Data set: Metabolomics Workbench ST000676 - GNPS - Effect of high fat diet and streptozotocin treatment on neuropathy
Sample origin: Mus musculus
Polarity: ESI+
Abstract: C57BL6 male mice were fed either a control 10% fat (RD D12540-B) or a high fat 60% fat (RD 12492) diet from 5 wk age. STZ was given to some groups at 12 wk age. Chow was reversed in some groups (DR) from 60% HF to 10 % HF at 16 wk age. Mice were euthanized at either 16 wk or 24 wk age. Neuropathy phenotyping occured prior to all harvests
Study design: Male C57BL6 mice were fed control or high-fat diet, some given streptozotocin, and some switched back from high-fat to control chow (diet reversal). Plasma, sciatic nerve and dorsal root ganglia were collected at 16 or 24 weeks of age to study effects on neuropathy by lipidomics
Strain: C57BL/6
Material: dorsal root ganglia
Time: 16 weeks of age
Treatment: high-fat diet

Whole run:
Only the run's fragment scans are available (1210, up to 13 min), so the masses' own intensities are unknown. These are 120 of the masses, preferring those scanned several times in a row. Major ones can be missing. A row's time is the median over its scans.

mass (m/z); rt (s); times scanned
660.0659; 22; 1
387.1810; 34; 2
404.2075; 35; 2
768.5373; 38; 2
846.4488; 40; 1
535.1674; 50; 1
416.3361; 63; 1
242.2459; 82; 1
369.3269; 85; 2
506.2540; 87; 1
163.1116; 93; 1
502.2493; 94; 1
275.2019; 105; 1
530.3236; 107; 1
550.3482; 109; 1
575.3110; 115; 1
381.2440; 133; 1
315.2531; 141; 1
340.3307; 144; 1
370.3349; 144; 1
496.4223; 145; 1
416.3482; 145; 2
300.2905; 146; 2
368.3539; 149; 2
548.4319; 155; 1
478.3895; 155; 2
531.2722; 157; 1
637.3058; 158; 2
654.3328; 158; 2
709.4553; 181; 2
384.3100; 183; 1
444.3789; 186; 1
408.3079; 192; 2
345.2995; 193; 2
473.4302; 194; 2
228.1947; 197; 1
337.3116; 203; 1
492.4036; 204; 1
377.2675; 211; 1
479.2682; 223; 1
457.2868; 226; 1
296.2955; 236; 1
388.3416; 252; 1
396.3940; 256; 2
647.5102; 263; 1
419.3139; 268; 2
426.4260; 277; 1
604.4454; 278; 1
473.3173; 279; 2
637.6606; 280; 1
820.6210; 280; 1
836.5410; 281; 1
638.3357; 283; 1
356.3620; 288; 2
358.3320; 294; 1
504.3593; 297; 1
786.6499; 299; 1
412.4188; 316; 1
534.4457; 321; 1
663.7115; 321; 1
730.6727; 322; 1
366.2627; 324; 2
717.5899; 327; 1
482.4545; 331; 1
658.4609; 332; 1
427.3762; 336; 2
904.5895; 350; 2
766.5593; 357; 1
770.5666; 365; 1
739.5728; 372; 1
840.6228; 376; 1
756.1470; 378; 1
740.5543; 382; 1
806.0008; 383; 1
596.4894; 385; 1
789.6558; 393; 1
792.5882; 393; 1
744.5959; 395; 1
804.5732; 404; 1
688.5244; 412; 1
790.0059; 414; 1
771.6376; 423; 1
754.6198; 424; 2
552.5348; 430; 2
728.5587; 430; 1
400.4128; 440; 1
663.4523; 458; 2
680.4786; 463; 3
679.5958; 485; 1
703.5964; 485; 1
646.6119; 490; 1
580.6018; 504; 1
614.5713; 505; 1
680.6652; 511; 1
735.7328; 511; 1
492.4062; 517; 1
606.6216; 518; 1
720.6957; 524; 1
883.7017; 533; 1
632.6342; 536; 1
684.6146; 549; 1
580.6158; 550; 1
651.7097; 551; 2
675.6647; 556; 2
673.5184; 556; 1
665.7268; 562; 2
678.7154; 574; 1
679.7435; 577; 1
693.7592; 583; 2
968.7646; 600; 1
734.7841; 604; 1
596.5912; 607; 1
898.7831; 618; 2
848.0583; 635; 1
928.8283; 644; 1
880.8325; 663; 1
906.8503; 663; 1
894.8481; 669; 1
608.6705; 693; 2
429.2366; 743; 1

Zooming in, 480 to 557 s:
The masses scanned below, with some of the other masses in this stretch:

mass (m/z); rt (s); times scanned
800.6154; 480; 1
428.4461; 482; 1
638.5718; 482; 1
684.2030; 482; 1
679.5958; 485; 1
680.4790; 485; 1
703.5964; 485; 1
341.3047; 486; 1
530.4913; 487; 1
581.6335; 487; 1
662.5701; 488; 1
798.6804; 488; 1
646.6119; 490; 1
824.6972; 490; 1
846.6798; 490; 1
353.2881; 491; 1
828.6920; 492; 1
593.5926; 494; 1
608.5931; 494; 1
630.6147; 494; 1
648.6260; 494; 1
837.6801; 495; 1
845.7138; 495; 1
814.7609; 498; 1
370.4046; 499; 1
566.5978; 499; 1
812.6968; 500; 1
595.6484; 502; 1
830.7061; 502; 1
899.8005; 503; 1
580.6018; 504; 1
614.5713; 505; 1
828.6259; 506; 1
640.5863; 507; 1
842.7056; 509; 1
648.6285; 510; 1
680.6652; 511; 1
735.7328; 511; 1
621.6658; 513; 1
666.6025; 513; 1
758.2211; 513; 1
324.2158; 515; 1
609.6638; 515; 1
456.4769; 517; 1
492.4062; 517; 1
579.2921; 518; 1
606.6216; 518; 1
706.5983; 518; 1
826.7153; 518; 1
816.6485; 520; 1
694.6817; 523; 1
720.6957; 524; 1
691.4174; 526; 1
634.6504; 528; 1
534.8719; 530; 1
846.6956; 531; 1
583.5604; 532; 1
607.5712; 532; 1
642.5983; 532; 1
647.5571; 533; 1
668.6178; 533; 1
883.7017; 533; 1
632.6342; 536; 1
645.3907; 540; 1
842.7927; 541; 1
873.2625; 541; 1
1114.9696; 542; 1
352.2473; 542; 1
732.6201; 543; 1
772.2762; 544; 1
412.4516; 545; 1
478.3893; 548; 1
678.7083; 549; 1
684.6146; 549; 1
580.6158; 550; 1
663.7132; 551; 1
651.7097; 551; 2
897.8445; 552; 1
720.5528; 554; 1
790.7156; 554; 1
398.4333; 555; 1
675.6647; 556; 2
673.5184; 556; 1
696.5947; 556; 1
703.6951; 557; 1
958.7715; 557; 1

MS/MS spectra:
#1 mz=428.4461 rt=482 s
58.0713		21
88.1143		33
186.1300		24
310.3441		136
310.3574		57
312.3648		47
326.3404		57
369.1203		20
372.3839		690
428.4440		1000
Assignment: Losses from the precursor: C4H8 to 372.3839. Candidate ion formulas, none certain: C27H58NO2+, score 0.61. If right, neutral C27H57NO2, [M+H]+. If C27H58NO2+: assigned ions: 372.3839 C23H50NO2+, 326.3404 C21H44NO+. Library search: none.

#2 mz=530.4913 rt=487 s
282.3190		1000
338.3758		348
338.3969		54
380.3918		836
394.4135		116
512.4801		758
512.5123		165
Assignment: Ion formula probably C35H64NO2+. Another ion of the same compound would help confirm this.

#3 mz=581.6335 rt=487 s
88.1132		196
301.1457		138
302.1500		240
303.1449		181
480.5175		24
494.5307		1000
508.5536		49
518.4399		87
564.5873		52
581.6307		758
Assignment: Candidate ion formulas, none certain: C38H81N2O+, score 0.11. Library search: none.

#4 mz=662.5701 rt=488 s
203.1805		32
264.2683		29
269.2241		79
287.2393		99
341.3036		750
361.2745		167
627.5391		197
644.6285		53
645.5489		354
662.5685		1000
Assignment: Likely formula C41H72O5 ([M+NH4]+, ion C41H76NO5+). A better scan would help confirm this. Estimated probability 0.71.
Peaks: m/z 662.5685 C41H76NO5+ precursor | m/z 361.2745 C23H37O3+ | m/z 341.3036 C21H41O3+

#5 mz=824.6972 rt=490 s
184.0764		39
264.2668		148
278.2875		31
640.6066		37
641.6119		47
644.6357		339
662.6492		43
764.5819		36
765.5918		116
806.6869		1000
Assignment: Lipid HexCer 43:2;O2 (C49H93NO8, [M+H]+); chains and positions are not fixed. Estimated probability 0.97.
Peaks: m/z 806.6869 C49H92NO7+ | m/z 644.6357 C43H82NO2+ | m/z 264.2668 C18H34N+

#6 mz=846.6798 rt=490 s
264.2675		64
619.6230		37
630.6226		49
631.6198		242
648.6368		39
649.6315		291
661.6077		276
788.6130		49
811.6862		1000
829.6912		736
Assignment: Comes out with scan 5, and together they fit one molecule, C49H93NO8, as [M+H]+ there and [M+Na]+ here. Lipid HexCer 43:2;O2 (C49H93NO8, [M+Na]+); chains and positions are not fixed. Another ion of the same compound would help confirm this. Estimated probability 0.92.
Peaks: m/z 631.6198 C46H79+ | m/z 264.2675 C18H34N+

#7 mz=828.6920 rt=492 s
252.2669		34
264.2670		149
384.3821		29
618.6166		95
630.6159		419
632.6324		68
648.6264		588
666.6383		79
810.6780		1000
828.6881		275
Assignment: Composition C48H94NO9+; not identified further. Estimated probability 1.00. Class: Sphingolipids.
Peaks: m/z 828.6881 C48H94NO9+ precursor | m/z 810.6780 C48H92NO8+ | m/z 666.6383 C42H84NO4+ | m/z 648.6264 C42H82NO3+ | m/z 632.6324 C42H82NO2+ | m/z 630.6159 C42H80NO2+ | m/z 618.6166 C41H80NO2+ | m/z 264.2670 C18H34N+

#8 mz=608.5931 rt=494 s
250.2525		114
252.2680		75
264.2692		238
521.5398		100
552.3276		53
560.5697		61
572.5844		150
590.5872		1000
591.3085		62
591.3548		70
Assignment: Likely formula C39H77NO3 ([M+H]+, ion C39H78NO3+). A better scan would help confirm this. Estimated probability 0.78.
Peaks: m/z 590.5872 C39H76NO2+ | m/z 264.2692 C18H34N+ | m/z 252.2680 C17H34N+ | m/z 250.2525 C17H32N+

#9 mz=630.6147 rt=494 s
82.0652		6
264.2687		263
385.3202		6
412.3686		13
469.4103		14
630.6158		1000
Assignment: Ion formula probably C42H80NO2+. Estimated probability 0.78.
Peaks: m/z 630.6158 C42H80NO2+ precursor | m/z 264.2687 C18H34N+

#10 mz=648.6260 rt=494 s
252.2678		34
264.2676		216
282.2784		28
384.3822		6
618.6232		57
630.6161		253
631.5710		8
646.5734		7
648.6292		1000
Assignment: [M+H]+ of Cer 18:1;O2/24:1, C42H81NO3 (rule-based lipid annotation).
Peaks: m/z 648.6292 C42H82NO3+ precursor | m/z 630.6161 C42H80NO2+ | m/z 282.2784 C18H36NO+ | m/z 264.2676 C18H34N+ | m/z 252.2678 C17H34N+

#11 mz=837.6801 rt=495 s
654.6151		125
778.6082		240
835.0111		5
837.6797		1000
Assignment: Lipid SM 42:1;O2 (C47H95N2O6P, [M+Na]+); chains and positions are not fixed. Estimated probability 0.94.
Peaks: m/z 837.6797 C47H95N2NaO6P+ precursor | m/z 778.6082 C44H86NNaO6P+

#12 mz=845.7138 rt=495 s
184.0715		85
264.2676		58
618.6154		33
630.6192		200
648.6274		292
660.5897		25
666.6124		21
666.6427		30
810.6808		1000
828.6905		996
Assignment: Likely formula C48H93NO9 ([M+NH4]+, ion C48H97N2O9+). Estimated probability 0.97. Class: Sphingolipids.
Peaks: m/z 828.6905 C48H94NO9+ | m/z 810.6808 C48H92NO8+ | m/z 648.6274 C42H82NO3+ | m/z 264.2676 C18H34N+

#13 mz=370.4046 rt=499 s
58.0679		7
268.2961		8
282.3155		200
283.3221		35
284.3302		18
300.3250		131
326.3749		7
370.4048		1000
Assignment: Composition C24H52NO+; not identified further. Estimated probability 0.99. Class: Organonitrogen compounds.
Peaks: m/z 370.4048 C24H52NO+ precursor | m/z 300.3250 C19H42NO+ | m/z 284.3302 C19H42N+ | m/z 282.3155 C19H40N+

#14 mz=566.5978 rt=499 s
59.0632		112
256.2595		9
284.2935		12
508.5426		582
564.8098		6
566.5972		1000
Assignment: Likely inorganic or metal-containing ion. Estimated probability 0.80.

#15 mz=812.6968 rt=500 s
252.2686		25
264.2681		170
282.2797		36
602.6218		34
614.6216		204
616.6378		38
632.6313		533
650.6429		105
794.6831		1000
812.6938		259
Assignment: Composition C48H94NO8+; not identified further. Estimated probability 1.00. Class: Sphingolipids.
Peaks: m/z 812.6938 C48H94NO8+ precursor | m/z 794.6831 C48H92NO7+ | m/z 650.6429 C42H84NO3+ | m/z 632.6313 C42H82NO2+ | m/z 614.6216 C42H80NO+ | m/z 264.2681 C18H34N+

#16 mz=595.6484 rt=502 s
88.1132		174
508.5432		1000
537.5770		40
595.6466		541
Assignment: Likely inorganic or metal-containing ion. Estimated probability 0.80.

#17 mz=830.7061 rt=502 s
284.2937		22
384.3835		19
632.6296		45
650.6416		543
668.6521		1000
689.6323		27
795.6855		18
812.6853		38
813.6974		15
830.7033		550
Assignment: Likely formula C48H95NO9 ([M+H]+, ion C48H96NO9+). Estimated probability 0.95. Class: Sphingolipids.
Peaks: m/z 830.7033 C48H96NO9+ precursor | m/z 668.6521 C42H86NO4+ | m/z 650.6416 C42H84NO3+ | m/z 632.6296 C42H82NO2+

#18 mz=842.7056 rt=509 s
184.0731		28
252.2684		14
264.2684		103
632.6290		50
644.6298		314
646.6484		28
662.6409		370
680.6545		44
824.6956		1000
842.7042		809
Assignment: Likely formula C49H95NO9 ([M+H]+, ion C49H96NO9+). Estimated probability 0.99. Class: Sphingolipids.
Peaks: m/z 842.7042 C49H96NO9+ precursor | m/z 824.6956 C49H94NO8+ | m/z 680.6545 C43H86NO4+ | m/z 662.6409 C43H84NO3+ | m/z 644.6298 C43H82NO2+ | m/z 632.6290 C42H82NO2+ | m/z 264.2684 C18H34N+

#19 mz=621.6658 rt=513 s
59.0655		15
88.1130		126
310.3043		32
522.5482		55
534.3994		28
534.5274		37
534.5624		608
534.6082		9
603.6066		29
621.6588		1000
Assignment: Likely inorganic or metal-containing ion. Estimated probability 0.80.

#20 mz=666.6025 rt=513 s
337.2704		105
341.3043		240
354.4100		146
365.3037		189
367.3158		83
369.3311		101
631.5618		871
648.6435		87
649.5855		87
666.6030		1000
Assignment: Level 3: DG 38:2 | C41H76O5 | [M+NH4]+.
Peaks: m/z 666.6030 C41H80NO5+ precursor | m/z 631.5618 C41H75O4+ | m/z 365.3037 C23H41O3+ | m/z 354.4100 C24H52N+ | m/z 341.3043 C21H41O3+

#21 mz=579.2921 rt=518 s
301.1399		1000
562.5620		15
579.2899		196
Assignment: Composition C32H44NaO8+; not identified further. Estimated probability 0.90.
Peaks: m/z 579.2899 C32H44NaO8+ precursor | m/z 301.1399 C16H22NaO4+

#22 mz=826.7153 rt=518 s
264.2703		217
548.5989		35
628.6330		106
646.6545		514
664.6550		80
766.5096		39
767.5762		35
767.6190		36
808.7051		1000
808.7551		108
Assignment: Losses from the precursor: H2O to 808.7051, C6H12O6 to 646.6545. No confident formula. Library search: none.

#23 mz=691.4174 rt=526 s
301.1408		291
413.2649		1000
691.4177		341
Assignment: Composition C40H60NaO8+; not identified further. Estimated probability 0.90.
Peaks: m/z 691.4177 C40H60NaO8+ precursor | m/z 413.2649 C24H38NaO4+ | m/z 301.1408 C16H22NaO4+

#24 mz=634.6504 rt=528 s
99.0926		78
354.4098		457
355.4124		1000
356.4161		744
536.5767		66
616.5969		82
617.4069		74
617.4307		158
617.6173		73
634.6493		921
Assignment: Ion formula probably C42H84NO2+.

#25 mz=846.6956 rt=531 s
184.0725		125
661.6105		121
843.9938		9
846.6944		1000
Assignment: Likely formula C48H96NO8P ([M+H]+, ion C48H97NO8P+). Estimated probability 0.82. Class: Glycerophospholipids.
Peaks: m/z 846.6944 C48H97NO8P+ precursor | m/z 661.6105 C43H81O4+ | m/z 184.0725 C5H15NO4P+

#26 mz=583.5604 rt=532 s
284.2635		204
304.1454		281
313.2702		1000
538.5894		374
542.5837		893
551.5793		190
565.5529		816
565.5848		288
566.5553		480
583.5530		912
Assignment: Likely inorganic or metal-containing ion. Estimated probability 0.65.

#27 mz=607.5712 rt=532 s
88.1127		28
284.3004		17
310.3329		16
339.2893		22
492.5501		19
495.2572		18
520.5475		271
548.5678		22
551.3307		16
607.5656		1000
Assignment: Likely inorganic or metal-containing ion. Estimated probability 0.80.

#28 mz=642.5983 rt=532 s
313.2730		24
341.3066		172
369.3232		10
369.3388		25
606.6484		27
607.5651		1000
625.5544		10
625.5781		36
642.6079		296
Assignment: Ion formula probably C39H80NO5+.
Peaks: m/z 642.6079 C39H80NO5+ precursor | m/z 607.5651 C39H75O4+ | m/z 341.3066 C24H39N+•

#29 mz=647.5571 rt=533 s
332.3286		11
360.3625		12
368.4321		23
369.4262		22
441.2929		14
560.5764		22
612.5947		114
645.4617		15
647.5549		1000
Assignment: Composition C39H76NaO5+; not identified further. Another ion of the same compound would help confirm this.

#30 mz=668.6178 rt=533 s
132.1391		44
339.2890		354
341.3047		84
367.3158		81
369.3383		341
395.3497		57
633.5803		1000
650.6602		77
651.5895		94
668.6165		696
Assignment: Level 3: DG 18:1_20:0 | C41H78O5 | [M+NH4]+. Chain lengths come from the fragments; sn-positions and double-bond positions are open.
Peaks: m/z 668.6165 C41H82NO5+ precursor | m/z 651.5895 C41H79O5+ | m/z 633.5803 C41H77O4+ | m/z 395.3497 C25H47O3+ | m/z 341.3047 C21H41O3+ | m/z 339.2890 C21H39O3+

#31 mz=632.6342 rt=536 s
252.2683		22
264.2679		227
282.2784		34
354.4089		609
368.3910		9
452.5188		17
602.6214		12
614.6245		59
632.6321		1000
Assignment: Cer 18:1;O2/24:0, C42H83NO3, [M+H-H2O]+; ceramide by its class-specific fragments.
Peaks: m/z 632.6321 C42H82NO2+ precursor | m/z 614.6245 C42H80NO+ | m/z 354.4089 C24H52N+ | m/z 282.2784 C18H36NO+ | m/z 264.2679 C18H34N+

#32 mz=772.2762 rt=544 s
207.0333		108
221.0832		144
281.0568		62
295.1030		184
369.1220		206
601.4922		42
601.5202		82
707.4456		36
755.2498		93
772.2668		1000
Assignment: Likely siloxane background ion. A better scan would help confirm this. Estimated probability 0.92.

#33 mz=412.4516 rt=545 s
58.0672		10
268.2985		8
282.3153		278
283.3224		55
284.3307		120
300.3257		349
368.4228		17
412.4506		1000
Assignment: Likely formula C27H58NO ([M]+, ion C27H58NO+). Estimated probability 0.92. Class: Organonitrogen compounds.
Peaks: m/z 412.4506 C27H58NO+ precursor | m/z 368.4228 C25H54N+ | m/z 300.3257 C19H42NO+ | m/z 284.3307 C19H42N+ | m/z 282.3153 C19H40N+

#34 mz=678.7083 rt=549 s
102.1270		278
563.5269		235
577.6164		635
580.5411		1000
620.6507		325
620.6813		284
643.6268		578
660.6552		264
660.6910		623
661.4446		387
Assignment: Fragments with one fitting formula: 102.1270 C6H16N+. No confident formula. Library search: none.

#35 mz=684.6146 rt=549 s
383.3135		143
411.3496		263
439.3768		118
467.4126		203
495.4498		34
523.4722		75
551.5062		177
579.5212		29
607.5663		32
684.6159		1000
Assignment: Composition C41H82NO6+; not identified further. Estimated probability 0.90. Class: Glycerolipids. A better scan would help confirm this.
Peaks: m/z 684.6159 C41H82NO6+ precursor | m/z 607.5663 C39H75O4+ | m/z 551.5062 C38H65NO+• | m/z 523.4722 C33H63O4+ | m/z 439.3768 C27H51O4+ | m/z 383.3135 C23H43O4+

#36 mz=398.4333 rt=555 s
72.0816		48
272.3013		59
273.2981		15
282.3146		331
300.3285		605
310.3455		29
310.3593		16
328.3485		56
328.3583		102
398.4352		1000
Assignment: Composition C26H56NO+; not identified further. A better scan would help confirm this.

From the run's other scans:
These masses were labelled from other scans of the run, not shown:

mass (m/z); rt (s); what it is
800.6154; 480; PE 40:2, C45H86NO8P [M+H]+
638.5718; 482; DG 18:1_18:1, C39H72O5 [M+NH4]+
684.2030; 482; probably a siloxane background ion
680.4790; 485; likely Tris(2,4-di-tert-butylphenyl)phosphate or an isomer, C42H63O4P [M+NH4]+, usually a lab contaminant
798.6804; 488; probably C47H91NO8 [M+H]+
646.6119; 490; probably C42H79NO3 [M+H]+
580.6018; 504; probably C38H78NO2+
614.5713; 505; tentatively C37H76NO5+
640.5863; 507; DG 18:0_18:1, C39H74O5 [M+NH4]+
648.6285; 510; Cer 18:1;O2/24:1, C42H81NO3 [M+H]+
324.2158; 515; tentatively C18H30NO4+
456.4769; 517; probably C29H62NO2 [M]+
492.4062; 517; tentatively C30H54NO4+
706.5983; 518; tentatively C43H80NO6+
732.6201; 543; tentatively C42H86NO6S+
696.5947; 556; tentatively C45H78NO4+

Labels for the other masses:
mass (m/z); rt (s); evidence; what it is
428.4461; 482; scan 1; unassigned
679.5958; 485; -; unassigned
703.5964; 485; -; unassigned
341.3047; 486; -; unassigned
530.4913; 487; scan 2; tentatively C35H64NO2+
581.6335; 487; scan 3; unassigned
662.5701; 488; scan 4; probably C41H72O5 [M+NH4]+
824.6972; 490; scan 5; HexCer 43:2;O2, C49H93NO8 [M+H]+
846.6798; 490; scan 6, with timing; probably [M+Na]+ of the molecule that gives 824.6972 (HexCer 43:2;O2)
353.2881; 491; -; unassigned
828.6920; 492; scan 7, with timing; probably [M+H]+ of the molecule that gives 845.7138 (C48H93NO9)
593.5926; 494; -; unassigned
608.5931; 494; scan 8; probably C39H77NO3 [M+H]+
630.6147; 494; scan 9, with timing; probably [M+H-H2O]+ of the molecule that gives 648.6260 (Cer 18:1;O2/24:1)
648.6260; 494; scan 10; Cer 18:1;O2/24:1, C42H81NO3 [M+H]+
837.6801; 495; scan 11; SM 42:1;O2, C47H95N2O6P [M+Na]+
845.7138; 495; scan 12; probably C48H93NO9 [M+NH4]+
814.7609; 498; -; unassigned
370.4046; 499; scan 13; C24H52NO+
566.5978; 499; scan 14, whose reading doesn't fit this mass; unassigned
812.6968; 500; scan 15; C48H94NO8+
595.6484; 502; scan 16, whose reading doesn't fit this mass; unassigned
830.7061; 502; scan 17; probably C48H95NO9 [M+H]+
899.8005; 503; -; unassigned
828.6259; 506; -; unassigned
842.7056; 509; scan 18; probably C49H95NO9 [M+H]+
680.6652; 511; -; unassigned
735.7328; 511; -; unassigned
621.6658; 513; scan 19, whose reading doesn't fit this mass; unassigned
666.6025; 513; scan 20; DG 38:2, C41H76O5 [M+NH4]+
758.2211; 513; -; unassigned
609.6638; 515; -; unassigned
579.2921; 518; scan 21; C32H44NaO8+
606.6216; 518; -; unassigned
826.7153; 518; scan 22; unassigned
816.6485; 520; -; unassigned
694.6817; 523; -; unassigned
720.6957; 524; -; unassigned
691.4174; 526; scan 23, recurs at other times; C40H60NaO8+ (perhaps background, or a peak's tail)
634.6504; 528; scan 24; tentatively C42H84NO2+
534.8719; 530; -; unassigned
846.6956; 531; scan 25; probably C48H96NO8P [M+H]+
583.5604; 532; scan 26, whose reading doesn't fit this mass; unassigned
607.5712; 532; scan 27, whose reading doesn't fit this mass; unassigned
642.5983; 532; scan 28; tentatively C39H80NO5+
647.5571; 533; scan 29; probably C39H76NaO5+
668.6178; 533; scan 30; DG 18:1_20:0, C41H78O5 [M+NH4]+
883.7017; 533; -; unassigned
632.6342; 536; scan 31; Cer 18:1;O2/24:0, C42H83NO3 [M+H-H2O]+
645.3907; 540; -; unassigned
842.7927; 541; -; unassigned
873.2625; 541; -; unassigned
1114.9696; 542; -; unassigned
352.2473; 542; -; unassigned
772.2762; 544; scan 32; probably a siloxane background ion
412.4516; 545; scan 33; probably C27H58NO [M]+
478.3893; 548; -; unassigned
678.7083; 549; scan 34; unassigned
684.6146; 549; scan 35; probably C41H82NO6+
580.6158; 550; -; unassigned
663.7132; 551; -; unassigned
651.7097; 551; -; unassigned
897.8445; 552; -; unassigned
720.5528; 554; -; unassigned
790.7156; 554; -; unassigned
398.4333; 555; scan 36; probably C26H56NO+
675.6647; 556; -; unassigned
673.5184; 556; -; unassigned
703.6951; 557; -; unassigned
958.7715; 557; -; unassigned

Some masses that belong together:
- At 490 s, 2 masses probably come from one molecule, HexCer 43:2;O2 (C49H93NO8): 824.6972 [M+H]+ and 846.6798 [M+Na]+.
- At 494 s, 2 masses probably come from one molecule, Cer 18:1;O2/24:1 (C42H81NO3): 648.6260 [M+H]+ and 630.6147 [M+H-H2O]+.
- At 495 s, 2 masses probably come from one molecule, C48H93NO9: 845.7138 [M+NH4]+ and 828.6920 [M+H]+.